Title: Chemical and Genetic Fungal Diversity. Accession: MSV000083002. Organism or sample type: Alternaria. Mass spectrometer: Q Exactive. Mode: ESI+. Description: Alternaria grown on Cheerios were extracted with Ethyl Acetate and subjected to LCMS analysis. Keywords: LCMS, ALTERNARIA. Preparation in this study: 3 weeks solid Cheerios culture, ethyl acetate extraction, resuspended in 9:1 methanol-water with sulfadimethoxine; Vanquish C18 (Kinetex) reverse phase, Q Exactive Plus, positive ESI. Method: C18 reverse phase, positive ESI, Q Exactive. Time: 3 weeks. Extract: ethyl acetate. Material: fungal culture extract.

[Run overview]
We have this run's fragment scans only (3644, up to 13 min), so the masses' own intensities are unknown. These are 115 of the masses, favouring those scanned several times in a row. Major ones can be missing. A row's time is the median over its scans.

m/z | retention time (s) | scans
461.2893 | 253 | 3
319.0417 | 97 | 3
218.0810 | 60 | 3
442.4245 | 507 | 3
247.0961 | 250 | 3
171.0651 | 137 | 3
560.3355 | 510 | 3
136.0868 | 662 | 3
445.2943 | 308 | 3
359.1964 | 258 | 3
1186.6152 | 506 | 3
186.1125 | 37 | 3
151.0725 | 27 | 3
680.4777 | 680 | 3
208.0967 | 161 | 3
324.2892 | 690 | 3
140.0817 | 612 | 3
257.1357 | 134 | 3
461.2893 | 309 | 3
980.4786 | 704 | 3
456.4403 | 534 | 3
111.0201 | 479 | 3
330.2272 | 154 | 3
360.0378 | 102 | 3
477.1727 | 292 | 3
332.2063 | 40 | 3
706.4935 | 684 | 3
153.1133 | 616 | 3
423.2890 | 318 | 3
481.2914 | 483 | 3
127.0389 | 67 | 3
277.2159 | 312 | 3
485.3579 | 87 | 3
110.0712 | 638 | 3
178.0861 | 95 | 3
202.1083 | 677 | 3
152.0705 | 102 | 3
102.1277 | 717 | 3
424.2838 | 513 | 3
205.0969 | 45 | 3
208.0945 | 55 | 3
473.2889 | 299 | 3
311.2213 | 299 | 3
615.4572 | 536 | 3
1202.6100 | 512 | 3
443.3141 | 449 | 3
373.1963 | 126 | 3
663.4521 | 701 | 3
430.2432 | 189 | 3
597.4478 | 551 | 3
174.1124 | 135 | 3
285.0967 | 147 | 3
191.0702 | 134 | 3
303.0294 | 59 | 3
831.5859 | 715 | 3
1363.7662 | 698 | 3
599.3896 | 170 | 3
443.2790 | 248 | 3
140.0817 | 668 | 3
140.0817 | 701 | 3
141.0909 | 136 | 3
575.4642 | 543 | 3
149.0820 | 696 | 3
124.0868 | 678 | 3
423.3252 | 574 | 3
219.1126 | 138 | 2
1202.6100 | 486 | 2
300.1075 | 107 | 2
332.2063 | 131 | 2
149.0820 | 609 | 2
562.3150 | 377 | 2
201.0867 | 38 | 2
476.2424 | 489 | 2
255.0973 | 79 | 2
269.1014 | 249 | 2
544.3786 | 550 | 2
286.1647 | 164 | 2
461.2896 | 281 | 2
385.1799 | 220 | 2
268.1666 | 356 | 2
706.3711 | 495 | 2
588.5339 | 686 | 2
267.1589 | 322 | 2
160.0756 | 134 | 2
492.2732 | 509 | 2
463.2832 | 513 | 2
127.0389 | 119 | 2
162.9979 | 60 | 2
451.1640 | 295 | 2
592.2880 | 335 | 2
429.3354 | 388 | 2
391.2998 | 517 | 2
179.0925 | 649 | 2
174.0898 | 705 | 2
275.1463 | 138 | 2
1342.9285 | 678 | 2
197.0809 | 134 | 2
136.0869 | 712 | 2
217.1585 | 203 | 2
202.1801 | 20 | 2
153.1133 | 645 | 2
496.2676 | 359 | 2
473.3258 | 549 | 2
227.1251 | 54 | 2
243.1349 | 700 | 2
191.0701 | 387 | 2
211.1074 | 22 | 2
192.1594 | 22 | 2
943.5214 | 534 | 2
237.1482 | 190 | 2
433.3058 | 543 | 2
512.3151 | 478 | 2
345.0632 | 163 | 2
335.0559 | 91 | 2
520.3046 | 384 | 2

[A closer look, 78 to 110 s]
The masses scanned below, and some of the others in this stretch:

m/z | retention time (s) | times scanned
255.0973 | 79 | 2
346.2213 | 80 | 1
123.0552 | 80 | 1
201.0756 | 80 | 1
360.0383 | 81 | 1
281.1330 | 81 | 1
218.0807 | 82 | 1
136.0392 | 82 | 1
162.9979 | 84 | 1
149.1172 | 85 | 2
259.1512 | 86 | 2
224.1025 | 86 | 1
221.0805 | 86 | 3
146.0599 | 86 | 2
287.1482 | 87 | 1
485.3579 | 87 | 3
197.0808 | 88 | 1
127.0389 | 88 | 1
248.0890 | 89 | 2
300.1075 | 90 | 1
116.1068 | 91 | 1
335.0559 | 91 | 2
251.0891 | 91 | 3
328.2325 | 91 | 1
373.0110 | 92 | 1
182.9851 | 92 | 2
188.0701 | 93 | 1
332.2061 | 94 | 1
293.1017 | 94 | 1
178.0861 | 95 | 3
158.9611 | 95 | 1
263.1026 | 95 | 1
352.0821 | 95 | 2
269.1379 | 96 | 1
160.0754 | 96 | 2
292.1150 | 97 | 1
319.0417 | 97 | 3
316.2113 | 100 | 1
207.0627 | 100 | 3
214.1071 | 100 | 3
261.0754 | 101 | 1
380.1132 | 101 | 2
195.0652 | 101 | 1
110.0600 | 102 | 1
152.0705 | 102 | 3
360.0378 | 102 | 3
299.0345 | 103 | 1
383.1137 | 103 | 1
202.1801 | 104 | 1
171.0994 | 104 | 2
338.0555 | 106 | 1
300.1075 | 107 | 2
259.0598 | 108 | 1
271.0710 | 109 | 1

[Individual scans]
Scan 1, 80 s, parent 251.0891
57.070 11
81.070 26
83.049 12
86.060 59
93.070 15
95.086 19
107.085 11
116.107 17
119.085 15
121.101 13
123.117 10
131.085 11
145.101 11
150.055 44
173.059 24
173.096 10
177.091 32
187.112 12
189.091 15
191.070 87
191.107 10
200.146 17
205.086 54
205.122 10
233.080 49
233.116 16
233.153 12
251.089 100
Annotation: Best ion formula, uncertain: C11H16NaO5+. This ion alone may not settle the call. Confidence 0.90.
Fragment ions: 251.089 = C11H16NaO5+ precursor; 191.070 = C11H11O3+; 177.091 = C11H13O2+; 173.059 = C11H9O2+; 131.085 = C10H11+; 123.117 = C9H15+; 119.085 = C9H11+; 107.085 = C8H11+; 95.086 = C7H11+; 93.070 = C7H9+; 83.049 = C5H7O+; 81.070 = C6H9+; 57.070 = C4H9+

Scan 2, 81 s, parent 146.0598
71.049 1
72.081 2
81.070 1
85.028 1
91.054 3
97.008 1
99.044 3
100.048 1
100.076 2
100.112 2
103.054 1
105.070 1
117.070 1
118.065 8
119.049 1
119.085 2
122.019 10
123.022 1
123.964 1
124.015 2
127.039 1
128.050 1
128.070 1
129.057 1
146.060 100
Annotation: Best ion formula, uncertain: C9H8NO+.

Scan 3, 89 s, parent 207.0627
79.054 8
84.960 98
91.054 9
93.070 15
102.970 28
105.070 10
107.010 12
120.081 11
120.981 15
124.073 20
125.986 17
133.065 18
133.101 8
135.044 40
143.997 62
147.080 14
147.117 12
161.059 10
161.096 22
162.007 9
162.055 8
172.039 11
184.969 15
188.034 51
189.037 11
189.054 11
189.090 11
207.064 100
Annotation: Fragments with one fitting formula: 105.070 C8H9+, 93.070 C7H9+, 91.054 C7H7+, 79.054 C6H7+.

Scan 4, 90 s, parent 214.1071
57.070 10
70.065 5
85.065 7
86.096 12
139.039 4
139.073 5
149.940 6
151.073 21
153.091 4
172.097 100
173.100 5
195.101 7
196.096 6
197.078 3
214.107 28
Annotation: Ion formula C10H16NO4+; adduct and structure open. Confidence 1.00.
Fragment ions: 214.107 = C10H16NO4+ precursor; 196.096 = C10H14NO3+ (loss of H2O); 172.097 = C8H14NO3+ (loss of C2H2O); 139.039 = C7H7O3+ (loss of C3H9NO); 86.096 = C5H12N+; 85.065 = C5H9O+; 70.065 = C4H8N+; 57.070 = C4H9+

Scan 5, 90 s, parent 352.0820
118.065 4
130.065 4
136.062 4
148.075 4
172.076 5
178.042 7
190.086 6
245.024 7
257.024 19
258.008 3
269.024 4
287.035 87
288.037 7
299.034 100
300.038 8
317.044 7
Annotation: Tentatively CC(=O)Nc1ccc(C(O)C(CO)NC(=O)C(Cl)Cl)cc1 (C13H16Cl2N2O4, [M+NH4]+). Confidence 0.67.
Ranked candidates for C13H16Cl2N2O4 [M+NH4]+: CC(=O)Nc1ccc(C(O)C(CO)NC(=O)C(Cl)Cl)cc1 0.67; CC(=O)Nc1cccc(C(O)C(CO)NC(=O)C(Cl)Cl)c1 (in silico) 0.03; not listed 0.30
Fragment ions: 317.044 = C13H15Cl2N2O3+ (loss of H2O + NH3); 299.034 = C13H13Cl2N2O2+ (loss of 2 H2O + NH3); 287.035 = C12H13Cl2N2O2+; 269.024 = C12H11Cl2N2O+; 257.024 = C11H11Cl2N2O+; 245.024 = C10H11Cl2N2O+; 190.086 = C11H12NO2+; 178.042 = C10H9ClN+; 172.076 = C11H10NO+

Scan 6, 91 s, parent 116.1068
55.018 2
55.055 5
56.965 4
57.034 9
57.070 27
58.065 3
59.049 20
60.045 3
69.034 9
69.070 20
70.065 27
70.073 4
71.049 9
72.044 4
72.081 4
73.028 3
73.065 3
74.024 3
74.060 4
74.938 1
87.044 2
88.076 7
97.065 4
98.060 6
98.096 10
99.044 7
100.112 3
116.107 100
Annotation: Ion formula C6H14NO+; adduct and structure open. Confidence 1.00.
Fragment ions: 116.107 = C6H14NO+ precursor; 98.096 = C6H12N+ (loss of H2O); 88.076 = C4H10NO+ (loss of C2H4); 74.060 = C3H8NO+ (loss of C3H6); 73.065 = C4H9O+ (loss of C2H5N); 72.081 = C4H10N+ (loss of C2H4O); 72.044 = C3H6NO+ (loss of C3H8); 71.049 = C4H7O+ (loss of C2H7N); 70.065 = C4H8N+ (loss of C2H6O); 69.070 = C5H9+ (loss of CH5NO); 60.045 = C2H6NO+ (loss of C4H8); 59.049 = C3H7O+ (loss of C3H7N); 58.065 = C3H8N+ (loss of C3H6O); 57.070 = C4H9+ (loss of C2H5NO); 57.034 = C3H5O+ (loss of C3H9N); 55.055 = C4H7+ (loss of C2H7NO); 55.018 = C3H3O+

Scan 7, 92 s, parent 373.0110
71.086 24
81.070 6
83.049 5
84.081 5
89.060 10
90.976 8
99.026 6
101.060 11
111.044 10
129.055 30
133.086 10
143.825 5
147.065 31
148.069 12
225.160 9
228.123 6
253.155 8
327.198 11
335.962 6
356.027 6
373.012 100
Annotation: Elutes with scan 5, and together they fit one molecule, C13H16Cl2N2O4, as [M+NH4]+ there and [M+K]+ here. From this scan alone: Fragments with one fitting formula: 147.065 C6H11O4+, 133.086 C6H13O3+, 129.055 C6H9O3+, 111.044 C6H7O2+, 101.060 C5H9O2+, 89.060 C4H9O2+, 84.081 C5H10N+, 83.049 C5H7O+, 81.070 C6H9+, 71.086 C5H11+. Often a marker: 133.086 (polyethylene glycol unit), 89.060 (polyethylene glycol unit), 84.081 (lysine or pipecolate immonium); isomers are possible.

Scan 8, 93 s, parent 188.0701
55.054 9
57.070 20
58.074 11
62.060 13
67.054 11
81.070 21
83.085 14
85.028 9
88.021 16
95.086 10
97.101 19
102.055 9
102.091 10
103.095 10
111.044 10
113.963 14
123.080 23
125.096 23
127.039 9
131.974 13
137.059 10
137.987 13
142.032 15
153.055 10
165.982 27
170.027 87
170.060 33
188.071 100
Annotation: Ion formula C11H10NO2+; adduct and structure open. This scan alone may not settle the call.

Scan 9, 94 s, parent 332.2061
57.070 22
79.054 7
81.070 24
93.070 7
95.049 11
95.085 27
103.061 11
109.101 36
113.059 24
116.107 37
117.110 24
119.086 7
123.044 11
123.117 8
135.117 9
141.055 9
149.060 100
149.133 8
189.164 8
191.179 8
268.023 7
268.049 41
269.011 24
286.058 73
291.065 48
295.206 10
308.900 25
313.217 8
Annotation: Best ion formula, uncertain: C16H30NO6+. This scan alone may not settle the call. Confidence 0.76.
Fragment ions: 191.179 = C14H23+; 189.164 = C14H21+; 149.133 = C11H17+; 149.060 = C9H9O2+; 141.055 = C7H9O3+; 135.117 = C10H15+; 123.117 = C9H15+; 123.044 = C7H7O2+; 119.086 = C9H11+; 113.059 = C6H9O2+; 109.101 = C8H13+; 95.085 = C7H11+; 95.049 = C6H7O+; 93.070 = C7H9+; 81.070 = C6H9+; 79.054 = C6H7+; 57.070 = C4H9+

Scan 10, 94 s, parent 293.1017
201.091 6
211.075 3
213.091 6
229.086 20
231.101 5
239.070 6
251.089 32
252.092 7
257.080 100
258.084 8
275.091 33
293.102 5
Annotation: Likely Altenuene, COc1cc(O)c2c(c1)C1=CC(O)C(O)CC1(C)OC2=O or a close isomer (C15H16O6, [M+H]+). Confidence 0.76.
Ranked candidates for C15H16O6 [M+H]+: Altenuene, COc1cc(O)c2c(c1)C1=CC(O)C(O)CC1(C)OC2=O 0.48; not listed 0.52
Fragment ions: 293.102 = C15H17O6+ precursor; 275.091 = C15H15O5+ (loss of H2O); 257.080 = C15H13O4+ (loss of 2 H2O); 239.070 = C15H11O3+ (loss of 3 H2O); 231.101 = C14H15O3+ (loss of CH2O3); 229.086 = C14H13O3+ (loss of CH2O2 + H2O); 213.091 = C14H13O2+ (loss of CH4O4); 201.091 = C13H13O2+ (loss of C2H4O4)

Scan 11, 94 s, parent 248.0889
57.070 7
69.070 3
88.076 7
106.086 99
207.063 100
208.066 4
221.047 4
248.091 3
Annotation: Best ion formula, uncertain: C11H15NNaO4+. This ion alone may not settle the call. Confidence 0.72.
Fragment ions: 248.091 = C11H15NNaO4+ precursor; 207.063 = C9H12NaO4+ (loss of C2H3N); 106.086 = C4H12NO2+; 88.076 = C4H10NO+; 57.070 = C4H9+

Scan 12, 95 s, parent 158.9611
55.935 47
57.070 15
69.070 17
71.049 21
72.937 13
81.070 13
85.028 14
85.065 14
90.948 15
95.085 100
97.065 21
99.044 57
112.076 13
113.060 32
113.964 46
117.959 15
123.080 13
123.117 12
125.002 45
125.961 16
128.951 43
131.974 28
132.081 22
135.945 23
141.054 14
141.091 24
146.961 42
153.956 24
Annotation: Likely iron adduct ion: FeC3H5NO3+. Confidence 0.97.

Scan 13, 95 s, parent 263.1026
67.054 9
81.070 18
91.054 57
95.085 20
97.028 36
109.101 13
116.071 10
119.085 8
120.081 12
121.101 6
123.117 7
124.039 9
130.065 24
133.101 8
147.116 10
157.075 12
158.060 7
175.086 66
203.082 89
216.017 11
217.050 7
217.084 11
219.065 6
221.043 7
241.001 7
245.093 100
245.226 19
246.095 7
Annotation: Likely formula C13H14N2O4 ([M+H]+, ion C13H15N2O4+). Confidence 0.96. Class: Carboxylic acids and derivatives.
Ranked candidates for C13H14N2O4 [M+H]+: O=C(O)CC1NC(=O)C(Cc2ccccc2)NC1=O 0.46; not listed 0.54
Fragment ions: 245.093 = C13H13N2O3+ (loss of H2O); 219.065 = C12H11O4+ (loss of CH4N2); 203.082 = C11H11N2O2+ (loss of C2H4O2); 175.086 = C10H11N2O+ (loss of C3H4O3); 158.060 = C10H8NO+; 157.075 = C10H9N2+; 147.116 = C11H15+; 133.101 = C10H13+; 130.065 = C9H8N+; 124.039 = C6H6NO2+; 120.081 = C8H10N+; 119.085 = C9H11+; 116.071 = C5H10NO2+; 97.028 = C5H5O2+; 95.085 = C7H11+; 91.054 = C7H7+; 81.070 = C6H9+; 67.054 = C5H7+

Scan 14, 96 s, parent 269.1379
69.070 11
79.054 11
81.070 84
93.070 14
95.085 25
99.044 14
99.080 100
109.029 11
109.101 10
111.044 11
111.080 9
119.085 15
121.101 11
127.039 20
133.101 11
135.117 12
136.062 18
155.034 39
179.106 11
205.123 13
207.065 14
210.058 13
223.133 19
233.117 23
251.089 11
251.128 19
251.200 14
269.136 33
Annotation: Ion formula C14H21O5+; adduct and structure open. Confidence 0.99.
Fragment ions: 269.136 = C14H21O5+ precursor; 251.128 = C14H19O4+ (loss of H2O); 233.117 = C14H17O3+ (loss of 2 H2O); 223.133 = C13H19O3+ (loss of CH2O2); 207.065 = C11H11O4+; 179.106 = C11H15O2+ (loss of C3H6O3); 155.034 = C7H7O4+; 135.117 = C10H15+; 133.101 = C10H13+; 127.039 = C6H7O3+; 119.085 = C9H11+; 111.080 = C7H11O+; 111.044 = C6H7O2+; 109.101 = C8H13+; 109.029 = C6H5O2+; 99.080 = C6H11O+; 99.044 = C5H7O2+; 95.085 = C7H11+; 93.070 = C7H9+; 81.070 = C6H9+; 79.054 = C6H7+; 69.070 = C5H9+

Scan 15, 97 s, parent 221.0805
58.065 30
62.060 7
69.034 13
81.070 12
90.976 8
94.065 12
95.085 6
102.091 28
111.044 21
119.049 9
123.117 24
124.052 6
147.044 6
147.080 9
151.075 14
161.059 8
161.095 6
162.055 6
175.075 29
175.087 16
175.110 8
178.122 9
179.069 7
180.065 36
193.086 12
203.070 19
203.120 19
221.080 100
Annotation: The ion at 111.044 would be the monomer if this is a proton-bound dimer. Losses from the precursor: H2O to 203.070, CO to 193.086, CH2O2 to 175.075, C2H2O3 to 147.080. Fragments with one fitting formula: 151.075 C9H11O2+, 111.044 C6H7O2+, 102.091 C5H12NO+, 95.085 C7H11+, 81.070 C6H9+, 69.034 C4H5O+, 62.060 C2H8NO+, 58.065 C3H8N+.

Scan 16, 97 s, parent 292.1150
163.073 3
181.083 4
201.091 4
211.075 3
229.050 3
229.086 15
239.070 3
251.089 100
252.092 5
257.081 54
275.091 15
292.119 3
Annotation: Best ion formula, uncertain: C13H19NNaO5+. This ion alone may not settle the call. Confidence 0.73.
Fragment ions: 251.089 = C11H16NaO5+ (loss of C2H3N); 201.091 = C13H13O2+; 181.083 = C8H14NaO3+

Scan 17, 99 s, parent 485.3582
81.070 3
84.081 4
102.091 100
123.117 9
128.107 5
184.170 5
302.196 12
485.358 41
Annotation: [M+H]+ of C26H48N2O6, probably CC1(C)CC(OC(=O)CCC(=O)OC2CC(C)(C)N(CCO)C(C)(C)C2)CC(C)(C)N1CCO. Confidence 0.72. Class: Piperidines.
Ranked candidates for C26H48N2O6 [M+H]+: CC1(C)CC(OC(=O)CCC(=O)OC2CC(C)(C)N(CCO)C(C)(C)C2)CC(C)(C)N1CCO 0.72; CCON1C(C)(C)CC(OC(=O)CCC(=O)OC2CC(C)(C)N(OCC)C(C)(C)C2)CC1(C)C 0.04; not listed 0.24
Fragment ions: 485.358 = C26H49N2O6+ precursor; 302.196 = C15H28NO5+ from *OC(=O)CCC(=O)OC1CC(C)(C)N(CCO)C(C)(C)C1; 184.170 = C11H22NO+ from *C1CC(C)(C)N(CCO)C(C)(C)C1; 128.107 = C7H14NO+; 123.117 = C9H15+; 102.091 = C5H12NO+

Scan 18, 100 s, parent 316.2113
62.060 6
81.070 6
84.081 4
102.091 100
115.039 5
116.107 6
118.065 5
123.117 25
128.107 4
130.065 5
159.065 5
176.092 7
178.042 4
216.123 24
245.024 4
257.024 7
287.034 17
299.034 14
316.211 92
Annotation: [M+H]+ of C16H29NO5; a weak lead is COC(=O)CCC(=O)OCCN1C(C)(C)CC(O)CC1(C)C or something close to it. Confidence 0.51.
Ranked candidates for C16H29NO5 [M+H]+: COC(=O)CCC(=O)OCCN1C(C)(C)CC(O)CC1(C)C 0.12; C=C(CC(=O)OC)OOCCN1C(C)(C)CC(O)CC1(C)C 0.03; not listed 0.85
Fragment ions: 316.211 = C16H30NO5+ precursor; 216.123 = C10H18NO4+; 176.092 = C7H14NO4+; 159.065 = C7H11O4+; 130.065 = C9H8N+; 128.107 = C7H14NO+; 123.117 = C9H15+; 118.065 = C8H8N+; 116.107 = C6H14NO+; 115.039 = C5H7O3+; 102.091 = C5H12NO+; 81.070 = C6H9+; 62.060 = C2H8NO+

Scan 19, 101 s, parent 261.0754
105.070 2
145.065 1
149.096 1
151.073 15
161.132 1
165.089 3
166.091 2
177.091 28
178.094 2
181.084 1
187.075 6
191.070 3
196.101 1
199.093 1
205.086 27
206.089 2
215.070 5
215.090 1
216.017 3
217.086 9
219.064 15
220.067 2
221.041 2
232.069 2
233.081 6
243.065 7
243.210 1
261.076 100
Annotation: Likely formula C14H12O5 ([M+H]+, ion C14H13O5+). Confidence 0.71.
Ranked candidates for C14H12O5 [M+H]+: COc1cc(O)c2c(=O)oc3c(c2c1)C(=O)CC3C 0.05; 1-deoxyrubralactone, COc1cc(O)c2c(=O)oc3c(c2c1)C(C)CC3=O 0.05; 6-hydroxy-2,3,8-trimethyl-4-oxochromene-5,7-dicarbaldehyde, Cc1oc2c(C)c(C=O)c(O)c(C=O)c2c(=O)c1C 0.04; not listed 0.86
Fragment ions: 261.076 = C14H13O5+ precursor; 243.065 = C14H11O4+ (loss of H2O); 233.081 = C13H13O4+ (loss of CO); 217.086 = C13H13O3+ (loss of CO2); 215.070 = C13H11O3+ (loss of CH2O2); 205.086 = C12H13O3+ (loss of C2O2); 191.070 = C11H11O3+ (loss of C3H2O2); 187.075 = C12H11O2+ (loss of C2H2O3); 177.091 = C11H13O2+ (loss of C3O3); 145.065 = C10H9O+; 105.070 = C8H9+

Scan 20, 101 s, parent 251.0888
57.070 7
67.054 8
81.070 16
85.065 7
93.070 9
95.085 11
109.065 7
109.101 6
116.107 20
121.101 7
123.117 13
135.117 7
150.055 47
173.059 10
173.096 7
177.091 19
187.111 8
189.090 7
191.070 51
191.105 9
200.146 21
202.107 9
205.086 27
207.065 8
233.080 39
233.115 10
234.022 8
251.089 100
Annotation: Ion formula C11H16NaO5+; adduct and structure open. This ion alone may not settle the call.

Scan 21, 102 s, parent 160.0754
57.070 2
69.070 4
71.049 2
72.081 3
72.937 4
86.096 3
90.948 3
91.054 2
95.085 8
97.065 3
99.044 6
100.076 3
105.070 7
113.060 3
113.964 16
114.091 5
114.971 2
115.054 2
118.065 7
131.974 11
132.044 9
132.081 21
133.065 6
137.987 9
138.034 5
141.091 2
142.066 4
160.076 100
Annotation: Ion formula C10H10NO+; adduct and structure open.

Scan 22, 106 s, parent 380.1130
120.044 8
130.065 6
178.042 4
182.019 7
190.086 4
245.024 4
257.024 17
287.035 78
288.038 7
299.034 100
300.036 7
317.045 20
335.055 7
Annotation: Fragments with one fitting formula: 130.065 C9H8N+. Candidate ion formulas, none certain: C16H23NNaO6S+ 0.09.

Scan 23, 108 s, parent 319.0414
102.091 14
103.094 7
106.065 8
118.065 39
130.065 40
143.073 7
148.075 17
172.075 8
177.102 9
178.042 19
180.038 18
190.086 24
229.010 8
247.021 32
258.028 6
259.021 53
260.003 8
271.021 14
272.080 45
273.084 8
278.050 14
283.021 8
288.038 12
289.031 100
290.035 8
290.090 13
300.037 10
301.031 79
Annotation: Likely metal adduct ion. Confidence 0.62.

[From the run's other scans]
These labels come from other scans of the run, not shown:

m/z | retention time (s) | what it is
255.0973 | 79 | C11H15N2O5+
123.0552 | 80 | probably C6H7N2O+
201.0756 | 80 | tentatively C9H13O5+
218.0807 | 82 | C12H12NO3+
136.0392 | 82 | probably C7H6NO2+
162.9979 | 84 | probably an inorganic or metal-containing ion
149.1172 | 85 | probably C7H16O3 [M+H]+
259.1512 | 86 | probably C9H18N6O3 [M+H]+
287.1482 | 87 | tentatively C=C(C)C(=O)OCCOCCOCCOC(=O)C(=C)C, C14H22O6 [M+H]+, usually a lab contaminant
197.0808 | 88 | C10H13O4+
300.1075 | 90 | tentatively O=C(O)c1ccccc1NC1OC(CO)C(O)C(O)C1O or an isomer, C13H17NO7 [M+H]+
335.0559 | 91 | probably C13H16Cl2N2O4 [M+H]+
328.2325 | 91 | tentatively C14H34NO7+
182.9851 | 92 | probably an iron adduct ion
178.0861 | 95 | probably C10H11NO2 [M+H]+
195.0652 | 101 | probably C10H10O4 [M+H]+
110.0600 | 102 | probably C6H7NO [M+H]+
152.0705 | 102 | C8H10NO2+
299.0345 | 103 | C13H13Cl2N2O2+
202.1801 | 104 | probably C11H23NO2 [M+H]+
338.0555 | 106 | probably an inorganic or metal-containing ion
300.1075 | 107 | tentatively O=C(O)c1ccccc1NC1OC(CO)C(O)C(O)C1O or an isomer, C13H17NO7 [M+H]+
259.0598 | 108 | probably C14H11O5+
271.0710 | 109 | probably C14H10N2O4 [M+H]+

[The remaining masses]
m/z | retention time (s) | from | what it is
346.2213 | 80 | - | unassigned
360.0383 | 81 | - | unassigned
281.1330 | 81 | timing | probably [M+Na]+ of the molecule that gives 259.1512 (C9H18N6O3)
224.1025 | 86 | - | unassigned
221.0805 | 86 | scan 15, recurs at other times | unassigned (perhaps background, or a peak's tail)
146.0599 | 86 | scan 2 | tentatively C9H8NO+
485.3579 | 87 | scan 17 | likely CC1(C)CC(OC(=O)CCC(=O)OC2CC(C)(C)N(CCO)C(C)(C)C2)CC(C)(C)N1CCO, C26H48N2O6 [M+H]+, usually a lab contaminant
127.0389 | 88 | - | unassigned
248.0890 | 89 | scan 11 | tentatively C11H15NNaO4+
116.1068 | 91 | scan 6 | C6H14NO+
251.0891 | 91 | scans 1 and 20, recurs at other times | tentatively C11H16NaO5+ (perhaps background, or a peak's tail)
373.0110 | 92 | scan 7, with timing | probably [M+K]+ of the molecule that gives 352.0821 (tentatively CC(=O)Nc1ccc(C(O)C(CO)NC(=O)C(Cl)Cl)cc1)
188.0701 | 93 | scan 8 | probably C11H10NO2+
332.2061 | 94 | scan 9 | tentatively C16H30NO6+
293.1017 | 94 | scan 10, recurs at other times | likely Altenuene or an isomer, C15H16O6 [M+H]+ (perhaps background, or a peak's tail)
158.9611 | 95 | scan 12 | probably an iron adduct ion
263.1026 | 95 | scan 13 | probably C13H14N2O4 [M+H]+
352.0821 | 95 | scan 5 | tentatively CC(=O)Nc1ccc(C(O)C(CO)NC(=O)C(Cl)Cl)cc1, C13H16Cl2N2O4 [M+NH4]+
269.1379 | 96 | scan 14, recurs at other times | C14H21O5+ (perhaps background, or a peak's tail)
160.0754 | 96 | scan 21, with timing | probably [M+H-H2O]+ of the molecule that gives 178.0861 (C10H11NO2)
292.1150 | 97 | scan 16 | tentatively C13H19NNaO5+
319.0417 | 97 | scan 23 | probably a metal adduct ion
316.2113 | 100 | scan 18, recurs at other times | tentatively COC(=O)CCC(=O)OCCN1C(C)(C)CC(O)CC1(C)C or an isomer, C16H29NO5 [M+H]+, usually a lab contaminant (perhaps background, or a peak's tail)
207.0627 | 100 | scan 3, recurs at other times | unassigned (perhaps background, or a peak's tail)
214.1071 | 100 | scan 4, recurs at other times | C10H16NO4+ (perhaps background, or a peak's tail)
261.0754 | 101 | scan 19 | probably C14H12O5 [M+H]+
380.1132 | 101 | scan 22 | unassigned
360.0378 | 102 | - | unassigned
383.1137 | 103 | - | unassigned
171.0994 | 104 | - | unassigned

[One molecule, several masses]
- At 86 s, 2 masses probably come from one molecule, C9H18N6O3: 259.1512 [M+H]+ and 281.1330 [M+Na]+.
- At 95 s, 2 masses probably come from one molecule, C10H11NO2: 178.0861 [M+H]+ and 160.0754 [M+H-H2O]+.
- At 95 s, 2 masses probably come from one molecule, tentatively CC(=O)Nc1ccc(C(O)C(CO)NC(=O)C(Cl)Cl)cc1 (C13H16Cl2N2O4): 352.0821 [M+NH4]+ and 373.0110 [M+K]+.